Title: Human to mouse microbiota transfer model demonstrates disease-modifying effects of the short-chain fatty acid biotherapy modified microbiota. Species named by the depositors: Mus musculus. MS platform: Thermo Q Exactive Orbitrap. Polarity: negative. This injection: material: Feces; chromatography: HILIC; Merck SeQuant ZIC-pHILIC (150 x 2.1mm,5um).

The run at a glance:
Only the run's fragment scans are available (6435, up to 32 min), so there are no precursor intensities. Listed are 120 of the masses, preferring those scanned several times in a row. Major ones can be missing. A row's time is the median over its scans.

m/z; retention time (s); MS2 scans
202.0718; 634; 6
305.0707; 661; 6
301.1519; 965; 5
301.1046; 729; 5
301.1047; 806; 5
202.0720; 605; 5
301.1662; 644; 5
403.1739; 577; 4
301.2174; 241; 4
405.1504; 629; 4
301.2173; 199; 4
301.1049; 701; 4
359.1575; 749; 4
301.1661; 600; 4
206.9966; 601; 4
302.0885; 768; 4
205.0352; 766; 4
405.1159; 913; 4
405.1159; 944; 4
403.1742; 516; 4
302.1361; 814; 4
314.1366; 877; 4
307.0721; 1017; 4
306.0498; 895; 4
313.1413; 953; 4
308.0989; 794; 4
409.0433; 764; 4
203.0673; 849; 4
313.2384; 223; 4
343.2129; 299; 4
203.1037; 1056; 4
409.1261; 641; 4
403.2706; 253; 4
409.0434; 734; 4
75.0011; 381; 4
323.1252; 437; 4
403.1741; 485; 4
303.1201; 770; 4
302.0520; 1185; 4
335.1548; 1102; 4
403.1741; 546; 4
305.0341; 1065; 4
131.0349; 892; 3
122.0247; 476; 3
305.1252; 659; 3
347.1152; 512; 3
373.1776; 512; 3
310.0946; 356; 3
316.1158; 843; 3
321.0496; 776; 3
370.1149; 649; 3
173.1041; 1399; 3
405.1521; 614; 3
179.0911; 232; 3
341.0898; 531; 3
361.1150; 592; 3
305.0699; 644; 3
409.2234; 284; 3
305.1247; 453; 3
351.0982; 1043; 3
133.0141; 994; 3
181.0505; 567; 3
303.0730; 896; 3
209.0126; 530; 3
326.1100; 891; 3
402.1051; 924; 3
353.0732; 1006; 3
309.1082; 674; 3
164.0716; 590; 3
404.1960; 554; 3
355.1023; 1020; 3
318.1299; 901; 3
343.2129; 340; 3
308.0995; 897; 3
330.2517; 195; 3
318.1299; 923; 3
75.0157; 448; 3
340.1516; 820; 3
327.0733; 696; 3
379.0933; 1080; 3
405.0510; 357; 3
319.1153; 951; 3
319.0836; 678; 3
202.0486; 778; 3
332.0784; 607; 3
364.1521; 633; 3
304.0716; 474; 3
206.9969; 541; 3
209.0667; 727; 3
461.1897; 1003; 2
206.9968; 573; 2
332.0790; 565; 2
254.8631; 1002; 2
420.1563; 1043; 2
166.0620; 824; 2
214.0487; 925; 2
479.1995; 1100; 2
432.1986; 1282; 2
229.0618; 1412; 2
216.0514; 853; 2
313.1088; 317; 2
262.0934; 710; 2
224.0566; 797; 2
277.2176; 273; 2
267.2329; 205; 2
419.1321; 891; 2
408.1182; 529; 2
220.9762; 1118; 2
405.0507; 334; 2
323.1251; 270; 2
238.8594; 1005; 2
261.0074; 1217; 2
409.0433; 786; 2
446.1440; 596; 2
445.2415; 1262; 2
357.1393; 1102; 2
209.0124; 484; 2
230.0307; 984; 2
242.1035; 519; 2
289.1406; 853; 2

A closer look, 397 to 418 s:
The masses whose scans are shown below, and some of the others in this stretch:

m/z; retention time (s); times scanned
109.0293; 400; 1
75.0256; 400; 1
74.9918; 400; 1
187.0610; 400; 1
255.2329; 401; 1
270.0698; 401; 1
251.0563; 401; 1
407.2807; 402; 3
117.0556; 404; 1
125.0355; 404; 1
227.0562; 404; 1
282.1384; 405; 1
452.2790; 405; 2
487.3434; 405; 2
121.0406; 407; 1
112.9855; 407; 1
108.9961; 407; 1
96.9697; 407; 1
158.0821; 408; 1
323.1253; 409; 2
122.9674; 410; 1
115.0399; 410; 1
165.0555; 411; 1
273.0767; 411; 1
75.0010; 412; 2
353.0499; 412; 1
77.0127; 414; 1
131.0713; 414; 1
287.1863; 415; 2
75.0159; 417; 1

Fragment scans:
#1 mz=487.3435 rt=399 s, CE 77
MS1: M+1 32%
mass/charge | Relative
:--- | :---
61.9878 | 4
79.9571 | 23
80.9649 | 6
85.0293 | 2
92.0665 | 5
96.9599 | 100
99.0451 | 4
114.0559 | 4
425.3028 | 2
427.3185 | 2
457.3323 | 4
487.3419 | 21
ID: Ion formula probably C30H47O5-. Some main peaks are unassigned, so the spectrum may be mixed.

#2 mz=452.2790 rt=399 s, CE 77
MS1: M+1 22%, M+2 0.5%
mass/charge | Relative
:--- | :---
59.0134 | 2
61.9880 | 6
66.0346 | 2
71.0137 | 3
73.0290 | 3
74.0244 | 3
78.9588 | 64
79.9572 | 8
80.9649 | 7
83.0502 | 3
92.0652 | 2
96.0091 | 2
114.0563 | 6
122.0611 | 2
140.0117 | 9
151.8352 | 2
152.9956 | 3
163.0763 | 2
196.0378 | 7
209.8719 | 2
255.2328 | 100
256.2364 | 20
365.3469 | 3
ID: Lipid: LPE 16:0 (C21H44NO7P, [M-H]-).
Annotated peaks:
78.9588 = O3P-
114.0563 = C5H8NO2-
140.0117 = C2H7NO4P-
196.0378 = C5H11NO5P-
255.2328 = C16H31O2-

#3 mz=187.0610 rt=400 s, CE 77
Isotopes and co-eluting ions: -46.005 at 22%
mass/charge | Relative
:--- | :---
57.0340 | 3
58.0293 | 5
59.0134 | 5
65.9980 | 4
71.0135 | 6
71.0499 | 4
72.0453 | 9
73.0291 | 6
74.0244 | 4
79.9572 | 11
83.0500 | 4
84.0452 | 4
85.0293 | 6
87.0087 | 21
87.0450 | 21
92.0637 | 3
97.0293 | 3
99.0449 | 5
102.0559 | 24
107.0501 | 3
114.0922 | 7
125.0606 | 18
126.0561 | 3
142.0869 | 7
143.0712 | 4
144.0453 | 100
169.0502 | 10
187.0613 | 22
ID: The ion is C8H11O5-. Some main peaks are unassigned, so the spectrum may be mixed.

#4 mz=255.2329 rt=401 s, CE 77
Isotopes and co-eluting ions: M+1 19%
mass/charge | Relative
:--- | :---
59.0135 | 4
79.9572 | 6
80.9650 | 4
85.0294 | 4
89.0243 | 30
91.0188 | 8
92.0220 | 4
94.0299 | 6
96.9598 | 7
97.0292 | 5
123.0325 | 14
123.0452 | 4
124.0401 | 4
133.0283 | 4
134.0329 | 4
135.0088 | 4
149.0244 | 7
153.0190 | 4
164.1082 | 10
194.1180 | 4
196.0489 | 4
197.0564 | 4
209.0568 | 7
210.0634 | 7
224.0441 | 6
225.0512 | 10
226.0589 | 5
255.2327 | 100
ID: Ion formula probably C16H31O2-.

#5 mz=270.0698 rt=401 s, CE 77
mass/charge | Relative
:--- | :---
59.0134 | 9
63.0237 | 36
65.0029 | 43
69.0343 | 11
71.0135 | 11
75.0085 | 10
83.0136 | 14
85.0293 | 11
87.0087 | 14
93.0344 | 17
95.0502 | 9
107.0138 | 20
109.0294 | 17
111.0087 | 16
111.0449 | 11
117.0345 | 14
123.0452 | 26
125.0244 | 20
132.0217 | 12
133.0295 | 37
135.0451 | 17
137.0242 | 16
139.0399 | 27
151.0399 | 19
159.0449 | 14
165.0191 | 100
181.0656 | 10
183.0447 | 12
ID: Small ions: 111.0087 C5H3O3-, 87.0087 C3H3O3-, 85.0293 C4H5O2-, 83.0136 C4H3O2-, 75.0085 C2H3O3-, 71.0135 C3H3O2-, 69.0343 C4H5O-, 63.0237 C5H3-, 59.0134 C2H3O2-. Formula: undetermined. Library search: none. The spectrum may be mixed.

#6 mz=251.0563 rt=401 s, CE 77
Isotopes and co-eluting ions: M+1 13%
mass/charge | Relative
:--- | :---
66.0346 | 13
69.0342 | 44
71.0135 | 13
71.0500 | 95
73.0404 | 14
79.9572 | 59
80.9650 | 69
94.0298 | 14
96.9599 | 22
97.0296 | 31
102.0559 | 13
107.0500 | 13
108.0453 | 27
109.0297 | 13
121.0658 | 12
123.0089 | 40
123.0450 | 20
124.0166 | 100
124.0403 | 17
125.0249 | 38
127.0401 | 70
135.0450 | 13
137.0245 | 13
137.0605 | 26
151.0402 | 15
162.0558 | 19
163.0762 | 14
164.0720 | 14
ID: Ion formula probably C12H11O6-.
Annotated peaks:
69.0342 = C4H5O-
71.0135 = C3H3O2-
71.0500 = C4H7O-
97.0296 = C5H5O2-
107.0500 = C7H7O-
109.0297 = C6H5O2-
121.0658 = C8H9O-
123.0450 = C7H7O2-
124.0166 = C6H4O3-•
125.0249 = C6H5O3-
127.0401 = C6H7O3-
135.0450 = C8H7O2-
137.0245 = C7H5O3-
137.0605 = C8H9O2-
151.0402 = C8H7O3-
163.0762 = C10H11O2- (loss of C2O4)

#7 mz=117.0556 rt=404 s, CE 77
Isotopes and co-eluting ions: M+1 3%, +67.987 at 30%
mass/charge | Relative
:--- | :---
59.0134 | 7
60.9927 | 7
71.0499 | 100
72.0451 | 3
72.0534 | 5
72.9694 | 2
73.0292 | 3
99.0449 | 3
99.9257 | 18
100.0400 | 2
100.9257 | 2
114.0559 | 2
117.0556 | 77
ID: The ion is C5H9O3-.
Annotated peaks:
59.0134 = C2H3O2- (loss of C3H6O)
60.9927 = CHO3- (loss of C4H8)
71.0499 = C4H7O- (loss of CH2O2)
117.0556 = C5H9O3- precursor

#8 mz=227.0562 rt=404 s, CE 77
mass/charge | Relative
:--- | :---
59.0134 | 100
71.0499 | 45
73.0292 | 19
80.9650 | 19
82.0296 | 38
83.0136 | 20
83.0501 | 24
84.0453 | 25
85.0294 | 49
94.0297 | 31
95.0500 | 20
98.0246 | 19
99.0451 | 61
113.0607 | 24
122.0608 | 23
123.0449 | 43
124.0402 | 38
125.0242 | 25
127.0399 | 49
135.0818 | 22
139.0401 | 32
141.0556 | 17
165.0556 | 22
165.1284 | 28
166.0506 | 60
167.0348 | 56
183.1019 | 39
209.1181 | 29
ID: The ion is C10H11O6-.
Annotated peaks:
59.0134 = C2H3O2-
71.0499 = C4H7O-
73.0292 = C3H5O2-
83.0136 = C4H3O2-
83.0501 = C5H7O-
85.0294 = C4H5O2-
95.0500 = C6H7O-
99.0451 = C5H7O2-
113.0607 = C6H9O2-
123.0449 = C7H7O2-
125.0242 = C6H5O3-
127.0399 = C6H7O3-
139.0401 = C7H7O3- (loss of C3H4O3)
141.0556 = C7H9O3- (loss of C3H2O3)
165.0556 = C9H9O3- (loss of CH2O3)
167.0348 = C8H7O4- (loss of C2H4O2)

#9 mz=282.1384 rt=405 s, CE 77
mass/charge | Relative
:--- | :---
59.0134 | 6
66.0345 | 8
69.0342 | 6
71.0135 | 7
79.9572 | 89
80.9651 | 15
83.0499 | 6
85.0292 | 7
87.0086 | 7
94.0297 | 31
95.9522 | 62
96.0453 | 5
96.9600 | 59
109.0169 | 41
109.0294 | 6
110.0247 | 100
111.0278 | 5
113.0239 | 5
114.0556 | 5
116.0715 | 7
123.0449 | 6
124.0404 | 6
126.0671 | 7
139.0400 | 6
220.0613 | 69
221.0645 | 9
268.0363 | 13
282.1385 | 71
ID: Small ions: 126.0671 C5H8N3O-, 116.0715 C5H10NO2-, 96.0453 C5H6NO-, 94.0297 C5H4NO-, 83.0499 C5H7O-, 71.0135 C3H3O2-, 69.0342 C4H5O-, 66.0345 C4H4N-, 59.0134 C2H3O2-. Formula: undetermined. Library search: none. The spectrum may be mixed.

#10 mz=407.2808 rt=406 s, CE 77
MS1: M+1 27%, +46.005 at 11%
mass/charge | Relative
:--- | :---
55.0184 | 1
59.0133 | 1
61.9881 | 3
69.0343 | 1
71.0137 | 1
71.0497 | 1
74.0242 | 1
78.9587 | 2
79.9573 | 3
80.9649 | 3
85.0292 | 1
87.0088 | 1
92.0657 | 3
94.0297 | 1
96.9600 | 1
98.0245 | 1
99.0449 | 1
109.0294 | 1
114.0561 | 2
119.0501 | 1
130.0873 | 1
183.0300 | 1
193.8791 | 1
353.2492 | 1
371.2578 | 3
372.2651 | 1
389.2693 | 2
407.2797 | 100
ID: Ion formula probably C24H39O5-.

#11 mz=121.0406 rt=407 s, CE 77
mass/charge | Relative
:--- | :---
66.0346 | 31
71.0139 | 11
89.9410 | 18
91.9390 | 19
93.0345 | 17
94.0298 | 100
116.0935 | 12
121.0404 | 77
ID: The ion is C6H5N2O-.
Annotated peaks:
66.0346 = C4H4N- (loss of C2HNO)
94.0298 = C5H4NO- (loss of HCN)
121.0404 = C6H5N2O- precursor

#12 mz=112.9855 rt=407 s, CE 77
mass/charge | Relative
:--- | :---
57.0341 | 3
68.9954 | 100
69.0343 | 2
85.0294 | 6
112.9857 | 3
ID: [M-H]- of C2HF3O2; a weak lead is Trifluoroacetic acid, O=C(O)C(F)(F)F or something close to it. Likely class: Carboxylic acids and derivatives. The spectrum may be mixed.
Annotated peaks:
68.9954 = CF3- (loss of CO2)
112.9857 = C2F3O2- precursor
Structure candidates for C2HF3O2 [M-H]-, most likely first:
Trifluoroacetic acid, O=C(O)C(F)(F)F: 0.49
not listed: 0.51

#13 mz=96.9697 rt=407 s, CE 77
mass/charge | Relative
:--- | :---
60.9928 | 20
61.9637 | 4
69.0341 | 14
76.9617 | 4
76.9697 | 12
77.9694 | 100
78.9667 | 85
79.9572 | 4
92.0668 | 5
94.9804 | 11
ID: Reads as inorganic or metal-containing ion.

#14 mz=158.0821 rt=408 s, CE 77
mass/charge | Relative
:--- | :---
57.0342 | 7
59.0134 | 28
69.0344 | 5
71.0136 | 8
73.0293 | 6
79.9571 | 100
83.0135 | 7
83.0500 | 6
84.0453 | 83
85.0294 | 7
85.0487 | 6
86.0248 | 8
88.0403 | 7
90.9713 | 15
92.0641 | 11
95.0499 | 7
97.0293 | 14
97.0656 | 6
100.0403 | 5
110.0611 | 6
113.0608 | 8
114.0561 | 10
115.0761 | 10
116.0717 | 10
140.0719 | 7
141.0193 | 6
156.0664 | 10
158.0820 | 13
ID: The ion is C7H12NO3-.
Annotated peaks:
57.0342 = C3H5O-
59.0134 = C2H3O2- (loss of C5H9NO)
69.0344 = C4H5O- (loss of C3H7NO2)
71.0136 = C3H3O2- (loss of C4H9NO)
73.0293 = C3H5O2- (loss of C4H7NO)
83.0135 = C4H3O2- (loss of C3H9NO)
83.0500 = C5H7O- (loss of C2H5NO2)
84.0453 = C4H6NO- (loss of C3H6O2)
85.0294 = C4H5O2- (loss of C3H7NO)
86.0248 = C3H4NO2- (loss of C4H8O)
88.0403 = C3H6NO2- (loss of C4H6O)
95.0499 = C6H7O- (loss of CH5NO2)
97.0293 = C5H5O2- (loss of C2H7NO)
97.0656 = C6H9O- (loss of CH3NO2)
100.0403 = C4H6NO2- (loss of C3H6O)
110.0611 = C6H8NO- (loss of CH4O2)
113.0608 = C6H9O2- (loss of CH3NO)
114.0561 = C5H8NO2- (loss of C2H4O)
115.0761 = C6H11O2- (loss of HNCO)
116.0717 = C5H10NO2- (loss of C2H2O)
140.0719 = C7H10NO2- (loss of H2O)
158.0820 = C7H12NO3- precursor

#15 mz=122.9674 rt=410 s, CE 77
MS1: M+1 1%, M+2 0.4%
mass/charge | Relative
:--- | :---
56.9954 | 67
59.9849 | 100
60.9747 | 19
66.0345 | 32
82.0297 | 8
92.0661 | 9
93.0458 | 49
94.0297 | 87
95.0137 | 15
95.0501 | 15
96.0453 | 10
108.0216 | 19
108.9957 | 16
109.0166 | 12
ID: Formula: undetermined. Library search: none.

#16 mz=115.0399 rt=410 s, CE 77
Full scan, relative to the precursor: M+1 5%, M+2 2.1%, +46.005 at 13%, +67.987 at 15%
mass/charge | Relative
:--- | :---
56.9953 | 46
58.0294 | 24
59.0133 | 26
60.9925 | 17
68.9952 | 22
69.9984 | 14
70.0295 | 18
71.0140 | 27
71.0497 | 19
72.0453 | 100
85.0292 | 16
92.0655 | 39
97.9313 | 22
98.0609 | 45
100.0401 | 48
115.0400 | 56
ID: The ion is C5H7O3-.

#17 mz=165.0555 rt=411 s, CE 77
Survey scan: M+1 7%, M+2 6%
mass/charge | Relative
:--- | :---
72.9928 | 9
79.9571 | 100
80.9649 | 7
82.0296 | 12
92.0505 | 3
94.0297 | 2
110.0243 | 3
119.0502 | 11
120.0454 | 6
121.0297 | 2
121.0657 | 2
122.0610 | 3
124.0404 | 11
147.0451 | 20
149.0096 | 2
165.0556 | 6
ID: The ion is C9H9O3-. Some main peaks are unassigned, so the spectrum may be mixed.

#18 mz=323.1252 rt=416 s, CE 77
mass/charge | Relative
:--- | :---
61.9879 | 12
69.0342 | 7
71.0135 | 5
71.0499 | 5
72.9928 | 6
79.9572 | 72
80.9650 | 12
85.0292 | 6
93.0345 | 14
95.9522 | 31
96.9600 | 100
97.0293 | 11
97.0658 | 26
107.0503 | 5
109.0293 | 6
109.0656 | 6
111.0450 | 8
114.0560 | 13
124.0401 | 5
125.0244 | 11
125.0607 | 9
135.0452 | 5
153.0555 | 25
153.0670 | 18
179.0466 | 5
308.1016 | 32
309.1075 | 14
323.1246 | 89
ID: Small ions: 153.0670 C7H9N2O2-, 153.0555 C8H9O3-, 125.0607 C7H9O2-, 125.0244 C6H5O3-, 114.0560 C5H8NO2-, 111.0450 C6H7O2-, 109.0656 C7H9O-, 109.0293 C6H5O2-, 107.0503 C7H7O-, 97.0658 C6H9O-, 97.0293 C5H5O2-, 93.0345 C6H5O-, 85.0292 C4H5O2-, 72.9928 C2HO3-, 71.0135 C3H3O2-, 69.0342 C4H5O-. Formula: undetermined. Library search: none. The spectrum may be mixed.

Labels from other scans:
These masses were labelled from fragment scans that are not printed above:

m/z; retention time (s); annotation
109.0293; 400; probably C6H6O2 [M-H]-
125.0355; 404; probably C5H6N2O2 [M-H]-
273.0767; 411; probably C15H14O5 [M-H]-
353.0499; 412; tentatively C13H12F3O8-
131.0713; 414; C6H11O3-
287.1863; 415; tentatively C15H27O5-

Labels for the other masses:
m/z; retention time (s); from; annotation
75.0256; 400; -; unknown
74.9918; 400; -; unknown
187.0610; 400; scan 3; probably C8H11O5- (the spectrum may be mixed)
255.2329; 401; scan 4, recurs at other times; tentatively C16H31O2- (perhaps background, or a peak's tail)
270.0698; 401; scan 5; unknown
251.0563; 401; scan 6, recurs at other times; tentatively C12H11O6- (perhaps background, or a peak's tail)
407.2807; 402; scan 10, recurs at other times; tentatively C24H39O5- (perhaps background, or a peak's tail)
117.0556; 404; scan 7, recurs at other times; C5H9O3- (perhaps background, or a peak's tail)
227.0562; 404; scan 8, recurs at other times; C10H11O6- (perhaps background, or a peak's tail)
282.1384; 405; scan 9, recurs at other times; unknown (perhaps background, or a peak's tail)
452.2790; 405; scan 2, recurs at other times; LPE 16:0, C21H44NO7P [M-H]- (perhaps background, or a peak's tail)
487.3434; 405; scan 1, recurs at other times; tentatively C30H47O5- (the spectrum may be mixed) (perhaps background, or a peak's tail)
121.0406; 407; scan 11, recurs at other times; C6H5N2O- (perhaps background, or a peak's tail)
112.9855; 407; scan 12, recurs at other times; tentatively Trifluoroacetic acid or an isomer, C2HF3O2 [M-H]- (the spectrum may be mixed), usually a lab contaminant (perhaps background, or a peak's tail)
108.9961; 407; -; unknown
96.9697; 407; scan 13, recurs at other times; probably an inorganic or metal-containing ion (perhaps background, or a peak's tail)
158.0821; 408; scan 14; C7H12NO3-
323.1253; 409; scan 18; unknown
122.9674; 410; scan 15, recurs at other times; unknown (perhaps background, or a peak's tail)
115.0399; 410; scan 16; probably C5H7O3-
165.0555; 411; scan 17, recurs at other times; probably C9H9O3- (the spectrum may be mixed) (perhaps background, or a peak's tail)
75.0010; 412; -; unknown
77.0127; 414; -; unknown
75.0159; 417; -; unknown